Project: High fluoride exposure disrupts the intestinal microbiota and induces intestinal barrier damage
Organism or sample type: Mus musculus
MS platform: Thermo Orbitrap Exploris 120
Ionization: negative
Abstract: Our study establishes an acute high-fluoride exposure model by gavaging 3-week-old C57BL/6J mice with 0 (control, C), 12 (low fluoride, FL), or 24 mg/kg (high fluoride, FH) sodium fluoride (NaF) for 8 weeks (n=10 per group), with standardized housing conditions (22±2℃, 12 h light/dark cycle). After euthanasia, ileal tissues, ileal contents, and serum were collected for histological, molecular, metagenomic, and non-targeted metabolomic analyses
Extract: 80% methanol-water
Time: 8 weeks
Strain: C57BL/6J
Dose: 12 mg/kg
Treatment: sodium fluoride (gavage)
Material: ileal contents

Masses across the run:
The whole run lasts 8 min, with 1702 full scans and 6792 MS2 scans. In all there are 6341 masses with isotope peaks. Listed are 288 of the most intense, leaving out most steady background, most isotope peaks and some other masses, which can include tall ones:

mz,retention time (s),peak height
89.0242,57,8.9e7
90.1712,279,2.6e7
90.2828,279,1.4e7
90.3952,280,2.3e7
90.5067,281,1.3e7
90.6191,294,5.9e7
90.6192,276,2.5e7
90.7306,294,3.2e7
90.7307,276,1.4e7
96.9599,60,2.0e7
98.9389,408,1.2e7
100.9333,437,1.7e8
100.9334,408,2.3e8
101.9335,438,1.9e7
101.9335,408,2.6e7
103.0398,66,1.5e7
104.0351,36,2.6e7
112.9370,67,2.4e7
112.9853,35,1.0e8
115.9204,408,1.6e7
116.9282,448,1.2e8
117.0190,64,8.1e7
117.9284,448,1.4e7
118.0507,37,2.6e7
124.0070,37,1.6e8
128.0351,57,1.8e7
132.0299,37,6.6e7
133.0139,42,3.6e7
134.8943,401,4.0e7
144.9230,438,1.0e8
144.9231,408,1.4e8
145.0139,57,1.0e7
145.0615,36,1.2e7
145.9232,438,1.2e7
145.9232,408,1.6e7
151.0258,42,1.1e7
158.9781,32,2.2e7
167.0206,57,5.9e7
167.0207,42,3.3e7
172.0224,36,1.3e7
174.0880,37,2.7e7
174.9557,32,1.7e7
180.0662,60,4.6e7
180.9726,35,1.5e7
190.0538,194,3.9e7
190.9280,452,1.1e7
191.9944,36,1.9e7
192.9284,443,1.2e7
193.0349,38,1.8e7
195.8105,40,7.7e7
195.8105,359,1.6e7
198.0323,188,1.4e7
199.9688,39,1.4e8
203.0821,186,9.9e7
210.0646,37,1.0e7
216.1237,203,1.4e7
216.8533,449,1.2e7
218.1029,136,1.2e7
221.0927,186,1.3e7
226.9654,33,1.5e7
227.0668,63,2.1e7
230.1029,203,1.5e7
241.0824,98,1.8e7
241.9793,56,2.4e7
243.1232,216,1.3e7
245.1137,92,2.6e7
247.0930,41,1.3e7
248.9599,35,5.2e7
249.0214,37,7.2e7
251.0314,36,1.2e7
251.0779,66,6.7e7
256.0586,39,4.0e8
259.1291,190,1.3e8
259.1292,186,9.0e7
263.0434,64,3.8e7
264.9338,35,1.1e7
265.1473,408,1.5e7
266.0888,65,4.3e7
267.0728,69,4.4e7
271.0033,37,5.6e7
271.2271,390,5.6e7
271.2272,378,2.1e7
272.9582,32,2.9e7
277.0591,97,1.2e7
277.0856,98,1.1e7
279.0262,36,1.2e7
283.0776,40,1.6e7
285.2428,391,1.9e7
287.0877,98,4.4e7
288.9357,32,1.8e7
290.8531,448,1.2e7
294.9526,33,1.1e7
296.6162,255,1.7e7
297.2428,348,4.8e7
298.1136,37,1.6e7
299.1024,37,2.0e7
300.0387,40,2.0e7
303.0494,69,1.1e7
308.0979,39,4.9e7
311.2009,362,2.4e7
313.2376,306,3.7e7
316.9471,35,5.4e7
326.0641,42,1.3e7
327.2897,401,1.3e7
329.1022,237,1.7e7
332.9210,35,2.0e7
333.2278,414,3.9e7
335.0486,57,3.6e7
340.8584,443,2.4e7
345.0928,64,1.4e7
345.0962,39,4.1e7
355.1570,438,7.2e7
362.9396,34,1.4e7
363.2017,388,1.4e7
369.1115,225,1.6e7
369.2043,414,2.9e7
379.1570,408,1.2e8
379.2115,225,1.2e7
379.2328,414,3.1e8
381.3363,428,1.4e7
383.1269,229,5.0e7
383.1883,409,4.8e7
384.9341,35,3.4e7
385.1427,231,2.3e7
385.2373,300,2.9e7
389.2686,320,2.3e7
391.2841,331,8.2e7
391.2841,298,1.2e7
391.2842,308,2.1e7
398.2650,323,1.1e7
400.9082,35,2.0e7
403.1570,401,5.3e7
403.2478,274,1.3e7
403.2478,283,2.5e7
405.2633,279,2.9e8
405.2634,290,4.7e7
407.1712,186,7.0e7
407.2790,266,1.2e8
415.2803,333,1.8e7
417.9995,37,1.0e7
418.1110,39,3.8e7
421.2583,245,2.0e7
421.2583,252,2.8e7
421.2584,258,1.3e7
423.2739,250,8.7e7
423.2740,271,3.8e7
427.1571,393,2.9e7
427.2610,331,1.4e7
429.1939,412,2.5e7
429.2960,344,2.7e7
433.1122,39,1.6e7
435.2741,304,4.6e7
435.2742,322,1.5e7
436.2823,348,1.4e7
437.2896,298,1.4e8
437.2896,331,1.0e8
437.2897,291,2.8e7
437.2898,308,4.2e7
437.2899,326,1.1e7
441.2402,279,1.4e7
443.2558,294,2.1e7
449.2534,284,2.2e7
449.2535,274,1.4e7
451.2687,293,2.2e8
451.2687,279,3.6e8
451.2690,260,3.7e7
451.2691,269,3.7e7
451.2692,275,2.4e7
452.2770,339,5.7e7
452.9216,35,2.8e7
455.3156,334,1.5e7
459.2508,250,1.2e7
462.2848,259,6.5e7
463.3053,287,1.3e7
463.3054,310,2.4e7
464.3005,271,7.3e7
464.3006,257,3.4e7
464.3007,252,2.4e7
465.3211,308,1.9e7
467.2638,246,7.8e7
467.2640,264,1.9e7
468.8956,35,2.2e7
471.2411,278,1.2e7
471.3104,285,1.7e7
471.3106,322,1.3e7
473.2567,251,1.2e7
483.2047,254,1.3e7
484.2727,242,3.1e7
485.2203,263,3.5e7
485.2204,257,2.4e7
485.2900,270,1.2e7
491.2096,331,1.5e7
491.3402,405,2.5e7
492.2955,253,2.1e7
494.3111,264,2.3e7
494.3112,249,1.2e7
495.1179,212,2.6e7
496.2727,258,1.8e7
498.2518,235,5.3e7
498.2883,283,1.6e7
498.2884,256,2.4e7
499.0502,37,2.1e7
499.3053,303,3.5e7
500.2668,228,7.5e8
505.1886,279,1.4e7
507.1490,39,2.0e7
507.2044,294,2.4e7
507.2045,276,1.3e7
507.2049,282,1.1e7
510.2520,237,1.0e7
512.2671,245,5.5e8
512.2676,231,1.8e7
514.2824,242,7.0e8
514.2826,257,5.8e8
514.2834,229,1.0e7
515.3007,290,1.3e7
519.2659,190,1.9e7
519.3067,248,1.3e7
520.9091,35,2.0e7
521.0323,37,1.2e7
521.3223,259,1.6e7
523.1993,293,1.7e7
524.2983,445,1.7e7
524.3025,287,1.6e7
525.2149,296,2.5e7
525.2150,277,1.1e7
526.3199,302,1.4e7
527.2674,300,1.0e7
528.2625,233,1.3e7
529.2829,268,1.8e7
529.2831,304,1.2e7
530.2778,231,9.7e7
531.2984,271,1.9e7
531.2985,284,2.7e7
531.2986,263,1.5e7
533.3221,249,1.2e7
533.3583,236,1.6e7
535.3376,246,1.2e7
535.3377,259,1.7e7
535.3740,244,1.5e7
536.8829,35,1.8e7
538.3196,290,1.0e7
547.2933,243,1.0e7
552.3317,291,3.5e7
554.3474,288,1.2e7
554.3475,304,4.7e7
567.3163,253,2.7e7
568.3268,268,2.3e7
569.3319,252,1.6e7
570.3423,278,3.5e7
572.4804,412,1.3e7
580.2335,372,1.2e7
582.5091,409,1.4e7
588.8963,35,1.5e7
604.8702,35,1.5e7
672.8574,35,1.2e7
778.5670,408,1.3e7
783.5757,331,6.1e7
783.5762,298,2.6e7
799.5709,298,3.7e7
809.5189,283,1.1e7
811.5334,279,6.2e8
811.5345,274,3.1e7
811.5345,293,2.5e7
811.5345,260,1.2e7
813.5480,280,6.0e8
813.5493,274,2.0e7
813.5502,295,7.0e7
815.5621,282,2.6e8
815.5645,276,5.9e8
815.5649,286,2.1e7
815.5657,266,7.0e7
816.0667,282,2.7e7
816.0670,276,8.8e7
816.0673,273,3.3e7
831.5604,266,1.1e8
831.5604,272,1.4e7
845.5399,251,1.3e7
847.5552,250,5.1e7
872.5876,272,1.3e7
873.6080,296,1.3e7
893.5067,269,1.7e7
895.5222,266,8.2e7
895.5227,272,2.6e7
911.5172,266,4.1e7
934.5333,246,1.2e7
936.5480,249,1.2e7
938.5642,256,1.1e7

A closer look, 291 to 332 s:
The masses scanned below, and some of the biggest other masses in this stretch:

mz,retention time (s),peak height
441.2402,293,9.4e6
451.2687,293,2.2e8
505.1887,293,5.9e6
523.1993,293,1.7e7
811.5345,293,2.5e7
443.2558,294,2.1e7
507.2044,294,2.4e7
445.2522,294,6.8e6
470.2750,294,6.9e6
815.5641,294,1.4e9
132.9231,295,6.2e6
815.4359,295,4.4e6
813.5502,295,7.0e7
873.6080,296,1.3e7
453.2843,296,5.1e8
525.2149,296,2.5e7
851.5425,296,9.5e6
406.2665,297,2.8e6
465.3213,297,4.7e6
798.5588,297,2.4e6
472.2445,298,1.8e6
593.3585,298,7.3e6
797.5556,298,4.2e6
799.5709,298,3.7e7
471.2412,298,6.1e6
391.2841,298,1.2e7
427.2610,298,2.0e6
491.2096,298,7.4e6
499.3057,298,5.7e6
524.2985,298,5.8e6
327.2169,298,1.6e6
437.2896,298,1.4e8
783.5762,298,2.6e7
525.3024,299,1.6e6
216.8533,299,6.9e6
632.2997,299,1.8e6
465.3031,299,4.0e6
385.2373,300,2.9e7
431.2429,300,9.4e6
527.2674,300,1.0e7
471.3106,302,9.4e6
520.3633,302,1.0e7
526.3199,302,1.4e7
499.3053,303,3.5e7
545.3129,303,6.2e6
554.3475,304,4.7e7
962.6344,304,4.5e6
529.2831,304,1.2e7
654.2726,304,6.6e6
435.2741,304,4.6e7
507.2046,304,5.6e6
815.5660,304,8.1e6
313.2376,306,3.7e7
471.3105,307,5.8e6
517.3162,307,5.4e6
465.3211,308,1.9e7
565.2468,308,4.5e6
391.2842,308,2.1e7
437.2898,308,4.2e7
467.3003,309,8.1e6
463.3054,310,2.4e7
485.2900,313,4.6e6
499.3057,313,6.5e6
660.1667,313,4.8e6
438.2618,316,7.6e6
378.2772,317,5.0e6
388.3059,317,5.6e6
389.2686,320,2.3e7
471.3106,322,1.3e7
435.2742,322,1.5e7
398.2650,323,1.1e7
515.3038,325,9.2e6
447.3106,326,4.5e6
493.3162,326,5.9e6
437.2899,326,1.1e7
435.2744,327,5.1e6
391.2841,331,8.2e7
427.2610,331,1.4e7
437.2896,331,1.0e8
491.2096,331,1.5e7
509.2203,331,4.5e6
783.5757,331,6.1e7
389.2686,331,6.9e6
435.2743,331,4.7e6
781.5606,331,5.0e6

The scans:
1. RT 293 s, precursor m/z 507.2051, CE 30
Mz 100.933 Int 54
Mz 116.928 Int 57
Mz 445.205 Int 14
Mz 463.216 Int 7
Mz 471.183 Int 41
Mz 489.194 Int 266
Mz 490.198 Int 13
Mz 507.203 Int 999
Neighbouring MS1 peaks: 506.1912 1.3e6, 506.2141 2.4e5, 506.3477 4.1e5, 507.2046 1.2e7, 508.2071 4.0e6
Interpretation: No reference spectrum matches. Ranked ion formulas (unconfirmed): C25H33FN2O6P- 0.53; C26H35O8S- 0.46. If right, neutral C25H34FN2O6P, [M-H]-. Assuming C25H33FN2O6P-: assigned product ions: 489.194 C25H31FN2O5P-, 471.183 C25H29FN2O4P-, 445.205 C24H31FN2O3P-. Neutral losses: H2O to 489.194, 2 H2O to 471.183.

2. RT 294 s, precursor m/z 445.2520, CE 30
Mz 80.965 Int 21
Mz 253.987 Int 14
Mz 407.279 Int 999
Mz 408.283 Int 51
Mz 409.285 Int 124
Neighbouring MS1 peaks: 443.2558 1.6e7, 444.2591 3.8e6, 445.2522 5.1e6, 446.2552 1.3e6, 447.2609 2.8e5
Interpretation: [M+Cl]- of C24H40O5; probably cholic acid, CC(CCC(=O)O)C1CCC2C3C(O)CC4CC(O)CCC4(C)C3CC(O)C12C or a near isomer. The selected precursor is its M+2 isotope peak. Estimated probability 0.76.

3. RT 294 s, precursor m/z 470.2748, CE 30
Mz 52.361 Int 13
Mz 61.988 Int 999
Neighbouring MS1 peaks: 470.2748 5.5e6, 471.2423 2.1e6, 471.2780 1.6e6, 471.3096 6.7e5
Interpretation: Tentative composition C24H40NO8-. A better scan would help confirm this. Estimated probability 0.72.

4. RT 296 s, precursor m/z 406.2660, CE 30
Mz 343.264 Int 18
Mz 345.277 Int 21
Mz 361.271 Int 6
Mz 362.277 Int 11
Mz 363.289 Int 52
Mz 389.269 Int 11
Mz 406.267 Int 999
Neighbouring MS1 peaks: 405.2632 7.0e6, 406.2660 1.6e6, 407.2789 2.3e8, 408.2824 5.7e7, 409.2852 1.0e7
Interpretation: Tentative composition C24H37O5-. The selected precursor is its M+1 isotope peak.

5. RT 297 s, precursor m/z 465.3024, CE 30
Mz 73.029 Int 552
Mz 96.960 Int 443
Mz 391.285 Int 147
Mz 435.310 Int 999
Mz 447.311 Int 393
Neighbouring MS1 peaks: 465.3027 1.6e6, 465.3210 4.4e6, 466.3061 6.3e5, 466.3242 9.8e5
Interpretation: The ion is C27H45O4S-. A better scan would help confirm this. The spectrum may be mixed.

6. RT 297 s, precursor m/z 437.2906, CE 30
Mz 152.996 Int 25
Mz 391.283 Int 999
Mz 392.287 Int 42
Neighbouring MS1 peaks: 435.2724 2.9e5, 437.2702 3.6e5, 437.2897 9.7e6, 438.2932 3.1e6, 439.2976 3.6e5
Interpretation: The ion is C25H41O6-.

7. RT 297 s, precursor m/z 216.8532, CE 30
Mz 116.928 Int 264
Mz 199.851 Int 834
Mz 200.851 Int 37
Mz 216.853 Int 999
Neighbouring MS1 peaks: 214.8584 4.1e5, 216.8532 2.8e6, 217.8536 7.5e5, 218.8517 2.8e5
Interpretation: Likely inorganic or metal-containing ion. Estimated probability 0.80.

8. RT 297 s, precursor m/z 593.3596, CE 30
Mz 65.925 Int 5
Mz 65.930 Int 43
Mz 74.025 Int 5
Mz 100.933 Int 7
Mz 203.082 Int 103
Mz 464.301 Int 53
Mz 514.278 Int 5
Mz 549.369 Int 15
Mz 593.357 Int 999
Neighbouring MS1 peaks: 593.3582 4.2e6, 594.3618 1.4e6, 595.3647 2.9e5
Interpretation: [M-H]- of C35H50N2O6; probably Trp-CA, CC(CCC(=O)NC(Cc1c[nH]c2ccccc12)C(=O)O)C1CCC2C3C(O)CC4CC(O)CCC4(C)C3CC(O)C12C or a near isomer. Estimated probability 0.89. Class: Steroids and steroid derivatives.
Peaks:
m/z 593.357 precursor
m/z 549.369 C34H49N2O4- (CO2 lost)
m/z 464.301 C26H42NO6-
m/z 203.082 C11H11N2O2-
m/z 74.025 C2H4NO2-
Chance of each structure for C35H50N2O6 [M-H]-:
Trp-CA, CC(CCC(=O)NC(Cc1c[nH]c2ccccc12)C(=O)O)C1CCC2C3C(O)CC4CC(O)CCC4(C)C3CC(O)C12C 0.20
CC(CCC(=O)n1cc(CC(N)C(=O)O)c2ccccc21)C1CCC2C3C(O)CC4CC(O)CCC4(C)C3CC(O)C12C 0.04
CC(CCC(=O)NC(Cc1c[nH]c2ccccc12)C(=O)O)C1C(O)CC2C3C(O)CC4CC(O)CCC4(C)C3CCC21C (in silico) 0.03
something else 0.73

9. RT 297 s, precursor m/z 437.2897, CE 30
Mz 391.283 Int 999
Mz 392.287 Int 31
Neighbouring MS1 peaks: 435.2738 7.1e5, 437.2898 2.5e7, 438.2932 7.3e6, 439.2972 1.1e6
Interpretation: The ion is C25H41O6-.

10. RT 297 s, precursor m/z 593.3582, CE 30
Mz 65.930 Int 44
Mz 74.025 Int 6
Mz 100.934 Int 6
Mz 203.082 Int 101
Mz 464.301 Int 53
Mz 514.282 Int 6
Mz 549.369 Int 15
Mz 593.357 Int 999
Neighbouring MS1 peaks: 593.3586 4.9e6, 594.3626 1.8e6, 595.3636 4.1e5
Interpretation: [M-H]- of C35H50N2O6; probably Trp-CA, CC(CCC(=O)NC(Cc1c[nH]c2ccccc12)C(=O)O)C1CCC2C3C(O)CC4CC(O)CCC4(C)C3CC(O)C12C or a near isomer. Estimated probability 0.90. Class: Steroids and steroid derivatives.
Peaks:
m/z 593.357 precursor
m/z 549.369 C34H49N2O4- (CO2 lost)
m/z 464.301 C26H42NO6-
m/z 203.082 C11H11N2O2-
m/z 74.025 C2H4NO2-
Chance of each structure for C35H50N2O6 [M-H]-:
Trp-CA, CC(CCC(=O)NC(Cc1c[nH]c2ccccc12)C(=O)O)C1CCC2C3C(O)CC4CC(O)CCC4(C)C3CC(O)C12C 0.20
CC(CCC(=O)n1cc(CC(N)C(=O)O)c2ccccc21)C1CCC2C3C(O)CC4CC(O)CCC4(C)C3CC(O)C12C 0.04
CC(CCC(=O)NC(Cc1c[nH]c2ccccc12)C(=O)O)C1C(O)CC2C3C(O)CC4CC(O)CCC4(C)C3CCC21C (in silico) 0.03
something else 0.73

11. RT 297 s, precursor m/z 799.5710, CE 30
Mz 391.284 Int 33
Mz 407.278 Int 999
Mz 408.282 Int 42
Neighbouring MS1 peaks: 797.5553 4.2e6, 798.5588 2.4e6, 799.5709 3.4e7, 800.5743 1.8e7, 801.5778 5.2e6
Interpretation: Tentative composition C48H79O9-. Estimated probability 0.58.
Peaks:
m/z 407.278 C24H39O5-
Chance of each structure for C48H80O9 [M-H]-:
CC(CCC(=O)O)C1CCC(C)C2C(O)CC3CC(OC(=O)CCC(C)C4CCC5C6C(O)CC7CC(O)CCC7(C)C6CC(O)C45C)CCC3(C)C2CC(O)C1 0.25
something else 0.75

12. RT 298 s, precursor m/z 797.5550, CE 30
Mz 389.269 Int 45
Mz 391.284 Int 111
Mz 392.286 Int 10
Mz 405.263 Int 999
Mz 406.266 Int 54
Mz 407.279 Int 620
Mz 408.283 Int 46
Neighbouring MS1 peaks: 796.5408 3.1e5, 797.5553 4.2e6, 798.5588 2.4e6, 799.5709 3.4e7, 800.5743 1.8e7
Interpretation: Tentative composition C48H77O9-. Estimated probability 0.54.
Peaks:
m/z 407.279 C24H39O5-
m/z 405.263 C24H37O5-
m/z 391.284 C24H39O4-
m/z 389.269 C24H37O4-

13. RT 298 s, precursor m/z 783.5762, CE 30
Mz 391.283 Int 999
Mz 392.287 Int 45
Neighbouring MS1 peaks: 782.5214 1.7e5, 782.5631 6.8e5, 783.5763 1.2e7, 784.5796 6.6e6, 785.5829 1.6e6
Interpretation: Elutes with scan 6, and together they fit one molecule, C24H40O4, as [M+HCOO]- there and [2M-H]- here. So this ion is probably C48H79O8-.

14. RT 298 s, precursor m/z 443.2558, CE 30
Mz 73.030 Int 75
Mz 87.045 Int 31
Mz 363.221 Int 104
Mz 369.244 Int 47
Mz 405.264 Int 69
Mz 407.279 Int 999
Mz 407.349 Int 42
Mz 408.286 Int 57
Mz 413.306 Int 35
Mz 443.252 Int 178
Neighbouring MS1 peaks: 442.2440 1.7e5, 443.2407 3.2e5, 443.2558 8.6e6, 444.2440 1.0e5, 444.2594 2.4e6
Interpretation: Tentatively cholic acid, CC(CCC(=O)O)C1CCC2C3C(O)CC4CC(O)CCC4(C)C3CC(O)C12C (C24H40O5, [M+Cl]-). Estimated probability 0.61. Class: Steroids and steroid derivatives.
Peaks:
m/z 443.252 precursor
m/z 407.279 C24H39O5- (HCl lost)
m/z 73.030 C3H5O2-
Chance of each structure for C24H40O5 [M+Cl]-:
cholic acid, CC(CCC(=O)O)C1CCC2C3C(O)CC4CC(O)CCC4(C)C3CC(O)C12C 0.61
3alpha,11beta,12beta-Trihydroxy-5beta-cholan-24-oic Acid, CC(CCC(=O)O)C1CCC2C3CCC4CC(O)CCC4(C)C3C(O)C(O)C12C 0.07
Muricholic acid, CC(CCC(=O)O)C1CCC2C3C(O)C(O)C4CC(O)CCC4(C)C3CCC12C 0.07
1,3,12-Trihydroxycholan-24-oic acid, CC(CCC(=O)O)C1CCC2C3CCC4CC(O)CC(O)C4(C)C3CC(O)C12C 0.05
CC(CCC(=O)O)C1CCC2C3C(O)CC4CC(O)CCC4(C)C3C(O)CC12C 0.04
something else 0.16

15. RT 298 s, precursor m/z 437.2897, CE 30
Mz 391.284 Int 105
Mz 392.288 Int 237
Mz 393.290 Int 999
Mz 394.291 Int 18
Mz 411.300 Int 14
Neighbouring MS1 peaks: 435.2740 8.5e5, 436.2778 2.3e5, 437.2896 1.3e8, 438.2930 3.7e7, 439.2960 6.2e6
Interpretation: Tentative composition C25H41O6-. Much of the strong signal is not assigned to this ion.

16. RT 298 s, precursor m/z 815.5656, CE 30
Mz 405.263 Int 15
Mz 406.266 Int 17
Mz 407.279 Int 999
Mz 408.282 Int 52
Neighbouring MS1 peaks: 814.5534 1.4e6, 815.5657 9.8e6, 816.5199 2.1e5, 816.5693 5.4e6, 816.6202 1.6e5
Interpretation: Elutes with scan 14, and together they fit one molecule, C24H40O5, as [M+Cl]- there and [2M-H]- here. That would make the ion C48H79O10-.
Peaks:
m/z 407.279 C24H39O5-

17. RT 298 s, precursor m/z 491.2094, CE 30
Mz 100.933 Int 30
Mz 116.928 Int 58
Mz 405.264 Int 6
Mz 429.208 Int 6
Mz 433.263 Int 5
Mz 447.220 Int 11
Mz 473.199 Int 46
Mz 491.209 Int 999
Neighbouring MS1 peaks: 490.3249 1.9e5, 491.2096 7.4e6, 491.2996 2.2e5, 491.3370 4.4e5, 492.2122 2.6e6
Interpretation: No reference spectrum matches. No formula scored well. Neutral losses: H2O to 473.199, CO2 to 447.220.

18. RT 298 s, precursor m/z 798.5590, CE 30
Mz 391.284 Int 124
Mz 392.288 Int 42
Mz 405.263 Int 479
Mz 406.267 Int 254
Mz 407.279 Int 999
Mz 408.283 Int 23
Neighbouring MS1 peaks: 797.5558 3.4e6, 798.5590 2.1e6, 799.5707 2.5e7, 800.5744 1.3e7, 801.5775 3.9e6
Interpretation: C48H77O9-; most likely C48H78O9 as [M-H]-. No structure assigned. The selected precursor is its M+1 isotope peak. Estimated probability 0.73.

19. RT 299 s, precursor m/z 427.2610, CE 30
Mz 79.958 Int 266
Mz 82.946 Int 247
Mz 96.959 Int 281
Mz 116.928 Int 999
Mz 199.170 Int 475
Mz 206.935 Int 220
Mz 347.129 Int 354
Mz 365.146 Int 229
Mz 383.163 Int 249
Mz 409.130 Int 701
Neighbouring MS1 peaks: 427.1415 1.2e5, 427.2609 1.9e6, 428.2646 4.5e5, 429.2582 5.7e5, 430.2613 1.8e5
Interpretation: Appears at about the same time as scan 6, and together they fit one molecule, C24H40O4, as [M+HCOO]- there and [M+Cl]- here. So this ion is probably C24H40ClO4-.

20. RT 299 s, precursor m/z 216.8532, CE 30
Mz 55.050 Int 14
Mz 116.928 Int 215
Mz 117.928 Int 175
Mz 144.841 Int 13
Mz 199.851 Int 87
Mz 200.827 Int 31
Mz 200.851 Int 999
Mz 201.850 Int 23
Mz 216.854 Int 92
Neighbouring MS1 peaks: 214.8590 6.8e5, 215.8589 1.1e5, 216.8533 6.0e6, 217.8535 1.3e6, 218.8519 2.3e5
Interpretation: Likely inorganic or metal-containing ion. Estimated probability 0.80.

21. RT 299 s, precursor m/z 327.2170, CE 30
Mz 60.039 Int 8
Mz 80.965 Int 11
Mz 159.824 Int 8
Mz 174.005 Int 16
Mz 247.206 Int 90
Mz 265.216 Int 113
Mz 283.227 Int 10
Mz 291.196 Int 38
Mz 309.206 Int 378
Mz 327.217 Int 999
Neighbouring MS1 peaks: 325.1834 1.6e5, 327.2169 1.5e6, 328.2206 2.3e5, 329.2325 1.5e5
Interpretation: C18H31O5-; most likely C18H32O5 as [M-H]-. No structure assigned. Estimated probability 0.99.
Peaks:
m/z 327.217 precursor
m/z 309.206 C18H29O4- (H2O lost)
m/z 291.196 C18H27O3- (2 H2O lost)
m/z 265.216 C17H29O2- (CH2O3 lost)
m/z 247.206 C17H27O- (CH4O4 lost)

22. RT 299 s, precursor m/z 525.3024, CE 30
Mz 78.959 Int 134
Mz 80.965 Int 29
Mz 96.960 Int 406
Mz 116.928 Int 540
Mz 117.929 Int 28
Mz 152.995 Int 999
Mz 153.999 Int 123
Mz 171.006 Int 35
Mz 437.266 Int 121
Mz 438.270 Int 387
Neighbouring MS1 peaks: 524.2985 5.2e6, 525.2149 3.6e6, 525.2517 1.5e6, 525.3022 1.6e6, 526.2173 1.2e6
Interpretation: Tentative composition C24H47NO9P-. The selected precursor is its M+1 isotope peak. The spectrum may be mixed.

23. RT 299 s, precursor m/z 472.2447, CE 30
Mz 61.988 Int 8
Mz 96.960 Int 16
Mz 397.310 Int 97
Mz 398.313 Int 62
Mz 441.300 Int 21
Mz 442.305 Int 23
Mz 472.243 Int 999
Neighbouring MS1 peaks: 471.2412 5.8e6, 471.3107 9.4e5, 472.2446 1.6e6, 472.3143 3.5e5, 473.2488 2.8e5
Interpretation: The ion is C24H39O7S-. The selected precursor is its M+1 isotope peak.

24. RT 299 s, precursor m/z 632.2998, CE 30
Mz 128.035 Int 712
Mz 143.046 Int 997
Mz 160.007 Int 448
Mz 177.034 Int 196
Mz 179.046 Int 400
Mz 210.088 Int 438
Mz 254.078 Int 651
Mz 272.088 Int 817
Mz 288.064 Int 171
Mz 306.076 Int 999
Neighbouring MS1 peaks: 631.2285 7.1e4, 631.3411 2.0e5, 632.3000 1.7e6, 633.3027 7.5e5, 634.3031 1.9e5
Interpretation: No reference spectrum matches. Ranked ion formulas (unconfirmed): C32H46N3O8S- 0.60. If right, neutral C32H47N3O8S, [M-H]-. Assuming C32H46N3O8S-: assigned ions: 272.088 C10H14N3O6-, 254.078 C10H12N3O5-, 210.088 C9H12N3O3-, 179.046 C8H7N2O3-, 160.007 C5H6NO3S-, 143.046 C5H7N2O3-, 128.035 C5H6NO3-.

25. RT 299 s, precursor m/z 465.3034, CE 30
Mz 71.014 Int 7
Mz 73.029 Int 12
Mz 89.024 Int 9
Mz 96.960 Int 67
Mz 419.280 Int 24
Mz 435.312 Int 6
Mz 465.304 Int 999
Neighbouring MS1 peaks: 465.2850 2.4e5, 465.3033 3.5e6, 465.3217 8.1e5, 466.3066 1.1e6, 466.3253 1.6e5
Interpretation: [M-H]- of C27H46O4S; probably cholesterol sulfate, CC(C)CCCC(C)C1CCC2C3CC=C4CC(OS(=O)(=O)O)CCC4(C)C3CCC12C or a near isomer. Estimated probability 0.79. Class: Steroids and steroid derivatives.
Peaks:
m/z 465.304 precursor
m/z 96.960 HO4S-
m/z 89.024 C3H5O3-
m/z 73.029 C3H5O2-
m/z 71.014 C3H3O2-
Chance of each structure for C27H46O4S [M-H]-:
cholesterol sulfate, CC(C)CCCC(C)C1CCC2C3CC=C4CC(OS(=O)(=O)O)CCC4(C)C3CCC12C 0.40
CC(CCC(C)(C)C)C1CCC2C3CC=C4CC(OS(=O)(=O)O)CCC4(C)C3CCC12C 0.04
CC(C)CCCC(C)C1CC2C3CC=C4CC(OS(=O)(=O)O)CCC4(C)C3CCC2(C)C1 0.03
CC(C)CCCC(C)C1CCC2C3CC=C4CCCC(OS(=O)(=O)O)C4(C)C3CCC12C 0.03
something else 0.50

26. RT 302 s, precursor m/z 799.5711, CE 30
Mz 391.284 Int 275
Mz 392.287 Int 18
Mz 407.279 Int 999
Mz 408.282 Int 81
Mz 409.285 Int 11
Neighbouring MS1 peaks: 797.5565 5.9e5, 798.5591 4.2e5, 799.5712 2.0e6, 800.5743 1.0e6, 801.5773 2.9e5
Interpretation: Tentative composition C48H79O9-. Estimated probability 0.58.
Peaks:
m/z 407.279 C24H39O5-
m/z 391.284 C24H39O4-

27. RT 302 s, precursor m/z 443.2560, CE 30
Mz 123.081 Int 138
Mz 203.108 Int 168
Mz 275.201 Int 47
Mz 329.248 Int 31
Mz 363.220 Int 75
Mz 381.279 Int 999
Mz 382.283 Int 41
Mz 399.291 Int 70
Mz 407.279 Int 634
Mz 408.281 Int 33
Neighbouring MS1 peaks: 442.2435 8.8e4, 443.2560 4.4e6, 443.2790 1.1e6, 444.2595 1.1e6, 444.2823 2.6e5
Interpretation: The ion is C24H40ClO5-.

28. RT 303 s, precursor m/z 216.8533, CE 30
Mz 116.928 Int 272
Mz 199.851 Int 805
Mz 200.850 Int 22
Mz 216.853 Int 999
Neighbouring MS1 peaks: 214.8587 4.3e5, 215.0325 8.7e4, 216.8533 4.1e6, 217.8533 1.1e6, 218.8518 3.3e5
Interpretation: Likely inorganic or metal-containing ion. Estimated probability 0.80.

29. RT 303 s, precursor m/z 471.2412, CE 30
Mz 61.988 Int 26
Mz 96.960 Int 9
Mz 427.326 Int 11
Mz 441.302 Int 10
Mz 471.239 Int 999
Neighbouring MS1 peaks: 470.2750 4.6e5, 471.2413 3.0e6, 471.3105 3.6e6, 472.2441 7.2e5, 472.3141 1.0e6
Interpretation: The ion is C24H39O7S-. A better scan would help confirm this. The spectrum may be mixed.

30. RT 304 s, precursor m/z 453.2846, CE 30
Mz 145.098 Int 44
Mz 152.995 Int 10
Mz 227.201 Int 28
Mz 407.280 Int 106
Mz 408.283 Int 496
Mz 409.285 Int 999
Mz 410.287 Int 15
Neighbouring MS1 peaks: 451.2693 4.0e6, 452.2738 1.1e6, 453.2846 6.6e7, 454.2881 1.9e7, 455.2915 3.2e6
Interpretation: The ion is C25H41O7-. Much of the strong signal is not assigned to this ion.

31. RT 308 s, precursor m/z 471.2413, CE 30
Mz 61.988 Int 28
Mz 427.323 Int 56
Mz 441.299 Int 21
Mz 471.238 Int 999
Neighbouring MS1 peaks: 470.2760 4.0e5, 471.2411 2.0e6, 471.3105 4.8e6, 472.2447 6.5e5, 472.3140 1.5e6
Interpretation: The ion is C24H39O7S-. A better scan would help confirm this. The spectrum may be mixed.

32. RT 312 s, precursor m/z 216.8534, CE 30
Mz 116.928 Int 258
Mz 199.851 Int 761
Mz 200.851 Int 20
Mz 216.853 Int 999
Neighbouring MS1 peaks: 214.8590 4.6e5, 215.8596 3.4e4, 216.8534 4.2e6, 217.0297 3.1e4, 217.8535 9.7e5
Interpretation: Likely inorganic or metal-containing ion. Estimated probability 0.80.

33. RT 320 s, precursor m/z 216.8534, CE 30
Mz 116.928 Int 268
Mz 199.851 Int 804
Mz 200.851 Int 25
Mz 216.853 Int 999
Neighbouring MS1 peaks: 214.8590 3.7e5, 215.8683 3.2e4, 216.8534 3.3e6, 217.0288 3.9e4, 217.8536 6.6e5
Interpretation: Likely inorganic or metal-containing ion. Estimated probability 0.80.

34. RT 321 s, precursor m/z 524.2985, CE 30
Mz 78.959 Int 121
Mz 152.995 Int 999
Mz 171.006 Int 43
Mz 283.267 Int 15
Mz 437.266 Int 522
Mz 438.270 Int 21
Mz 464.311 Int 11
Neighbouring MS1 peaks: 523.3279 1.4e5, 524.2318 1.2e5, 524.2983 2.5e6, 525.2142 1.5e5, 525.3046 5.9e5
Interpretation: [M-H]- of LPS 18:0, C24H48NO9P; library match, given at the level the spectrum supports. Branching and the place of the chain on the backbone are not determined. Class: lysophosphatidylserine.
Peaks:
m/z 437.266 C21H42O7P- (C3H5NO2 lost)
m/z 171.006 C3H8O6P-
m/z 152.995 C3H6O5P-
m/z 78.959 O3P-

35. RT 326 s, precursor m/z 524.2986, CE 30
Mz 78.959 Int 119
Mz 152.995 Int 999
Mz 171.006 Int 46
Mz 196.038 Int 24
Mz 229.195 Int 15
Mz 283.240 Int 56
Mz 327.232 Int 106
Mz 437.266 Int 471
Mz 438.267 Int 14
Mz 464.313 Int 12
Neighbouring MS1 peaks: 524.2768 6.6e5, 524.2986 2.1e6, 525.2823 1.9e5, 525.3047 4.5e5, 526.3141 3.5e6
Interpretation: The ion is C24H47NO9P-. Estimated probability 1.00. Class: Glycerophospholipids.
Peaks:
m/z 437.266 C21H42O7P- (C3H5NO2 lost)
m/z 327.232 C22H31O2-
m/z 171.006 C3H8O6P-
m/z 152.995 C3H6O5P-
m/z 78.959 O3P-

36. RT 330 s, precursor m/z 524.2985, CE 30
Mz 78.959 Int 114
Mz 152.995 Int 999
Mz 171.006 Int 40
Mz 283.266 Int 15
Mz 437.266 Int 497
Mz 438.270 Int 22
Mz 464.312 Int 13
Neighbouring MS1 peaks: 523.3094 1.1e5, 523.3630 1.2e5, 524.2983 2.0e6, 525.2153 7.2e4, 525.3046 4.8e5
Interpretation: Lipid LPS 18:0 (C24H48NO9P, [M-H]-), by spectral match. The spectrum gives chain length, not branching or attachment site. Belongs to lysophosphatidylserine.
Peaks:
m/z 437.266 C21H42O7P- (C3H5NO2 lost)
m/z 171.006 C3H8O6P-
m/z 152.995 C3H6O5P-
m/z 78.959 O3P-

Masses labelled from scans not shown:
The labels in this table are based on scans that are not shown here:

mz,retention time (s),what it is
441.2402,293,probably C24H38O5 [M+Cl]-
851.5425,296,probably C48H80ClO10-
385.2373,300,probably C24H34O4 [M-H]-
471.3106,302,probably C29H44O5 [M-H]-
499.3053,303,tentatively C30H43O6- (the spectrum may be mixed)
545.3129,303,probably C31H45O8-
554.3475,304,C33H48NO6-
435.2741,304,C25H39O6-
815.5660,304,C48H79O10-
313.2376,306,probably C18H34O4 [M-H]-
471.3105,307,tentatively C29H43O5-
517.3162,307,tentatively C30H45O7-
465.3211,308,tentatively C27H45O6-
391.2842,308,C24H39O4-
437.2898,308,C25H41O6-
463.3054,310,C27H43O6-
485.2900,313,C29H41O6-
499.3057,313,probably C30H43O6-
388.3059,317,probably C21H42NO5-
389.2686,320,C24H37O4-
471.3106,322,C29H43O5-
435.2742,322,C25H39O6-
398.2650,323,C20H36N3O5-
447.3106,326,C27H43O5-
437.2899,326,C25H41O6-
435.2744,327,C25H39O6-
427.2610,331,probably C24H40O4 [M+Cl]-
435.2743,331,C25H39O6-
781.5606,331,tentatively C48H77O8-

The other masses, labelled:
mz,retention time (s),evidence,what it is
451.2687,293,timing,probably [M+HCOO]- of the molecule that gives 441.2402 (C24H38O5)
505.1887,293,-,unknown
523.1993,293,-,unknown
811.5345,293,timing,probably [2M-H]- of the molecule that gives 441.2402 (C24H38O5)
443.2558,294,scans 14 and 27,"tentatively cholic acid, C24H40O5 [M+Cl]-"
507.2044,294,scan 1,unknown
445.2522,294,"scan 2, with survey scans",probably an isotope peak of 443.2558
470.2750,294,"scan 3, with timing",probably [M+NO3]- of the molecule that gives 443.2558 (tentatively cholic acid)
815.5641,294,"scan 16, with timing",probably [2M-H]- of the molecule that gives 443.2558 (tentatively cholic acid)
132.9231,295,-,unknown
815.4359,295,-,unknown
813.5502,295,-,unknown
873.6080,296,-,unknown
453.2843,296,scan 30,probably C25H41O7- (the spectrum may be mixed)
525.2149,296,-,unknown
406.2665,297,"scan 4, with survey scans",probably an isotope peak of 405.2635
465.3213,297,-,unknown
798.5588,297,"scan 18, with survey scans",probably an isotope peak of 797.5556
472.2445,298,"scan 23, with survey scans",probably an isotope peak of 471.2412
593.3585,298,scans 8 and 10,"likely Trp-CA or an isomer, C35H50N2O6 [M-H]-"
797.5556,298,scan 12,tentatively C48H77O9-
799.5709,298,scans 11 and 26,tentatively C48H79O9-
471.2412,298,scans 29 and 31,probably C24H39O7S- (the spectrum may be mixed)
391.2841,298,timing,probably [M-H]- of the molecule that gives 437.2896 (C24H40O4)
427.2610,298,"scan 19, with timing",probably [M+Cl]- of the molecule that gives 437.2896 (C24H40O4)
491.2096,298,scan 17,unknown
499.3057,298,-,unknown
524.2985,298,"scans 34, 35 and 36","putatively LPS 18:0, C24H48NO9P [M-H]-"
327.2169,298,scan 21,probably C18H32O5 [M-H]-
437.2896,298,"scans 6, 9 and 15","probably C25H41O6-, which with 391.2841, 427.2610 and 783.5762 fits [M+HCOO]- of C24H40O4"
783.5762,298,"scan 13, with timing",probably [2M-H]- of the molecule that gives 437.2896 (C24H40O4)
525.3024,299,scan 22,perhaps an isotope peak of C24H47NO9P-
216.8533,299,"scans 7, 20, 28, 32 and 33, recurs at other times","probably an inorganic or metal-containing ion (perhaps background, or a peak's tail)"
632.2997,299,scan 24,unknown
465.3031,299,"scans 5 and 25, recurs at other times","likely cholesterol sulfate or an isomer, C27H46O4S [M-H]- (perhaps background, or a peak's tail)"
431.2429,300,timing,probably [M+HCOO]- of the molecule that gives 385.2373 (C24H34O4)
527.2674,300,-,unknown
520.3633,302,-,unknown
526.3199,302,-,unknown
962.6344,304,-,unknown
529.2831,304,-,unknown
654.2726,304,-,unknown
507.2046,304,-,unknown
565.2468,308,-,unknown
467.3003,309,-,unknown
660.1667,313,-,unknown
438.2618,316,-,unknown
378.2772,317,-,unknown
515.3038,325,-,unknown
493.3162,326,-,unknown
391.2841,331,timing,probably [M-H]- of the molecule that gives 427.2610 (C24H40O4)
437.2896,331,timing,probably [M+HCOO]- of the molecule that gives 427.2610 (C24H40O4)
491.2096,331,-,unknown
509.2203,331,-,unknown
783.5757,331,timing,probably [2M-H]- of the molecule that gives 427.2610 (C24H40O4)
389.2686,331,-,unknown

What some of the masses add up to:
- At 293 s, 3 masses probably come from one molecule, C24H38O5: 441.2402 [M+Cl]-, 451.2687 [M+HCOO]- and 811.5345 [2M-H]-.
- At 294 s, 3 masses probably come from one molecule, tentatively cholic acid (C24H40O5): 443.2558 [M+Cl]-, 470.2750 [M+NO3]- and 815.5641 [2M-H]-.
- At 298 s, 4 masses probably come from one molecule, C24H40O4: 437.2896 [M+HCOO]-, 391.2841 [M-H]-, 427.2610 [M+Cl]- and 783.5762 [2M-H]-.
- At 300 s, 2 masses probably come from one molecule, C24H34O4: 385.2373 [M-H]- and 431.2429 [M+HCOO]-.
- At 331 s, 4 masses probably come from one molecule, C24H40O4: 427.2610 [M+Cl]-, 391.2841 [M-H]-, 437.2896 [M+HCOO]- and 783.5757 [2M-H]-.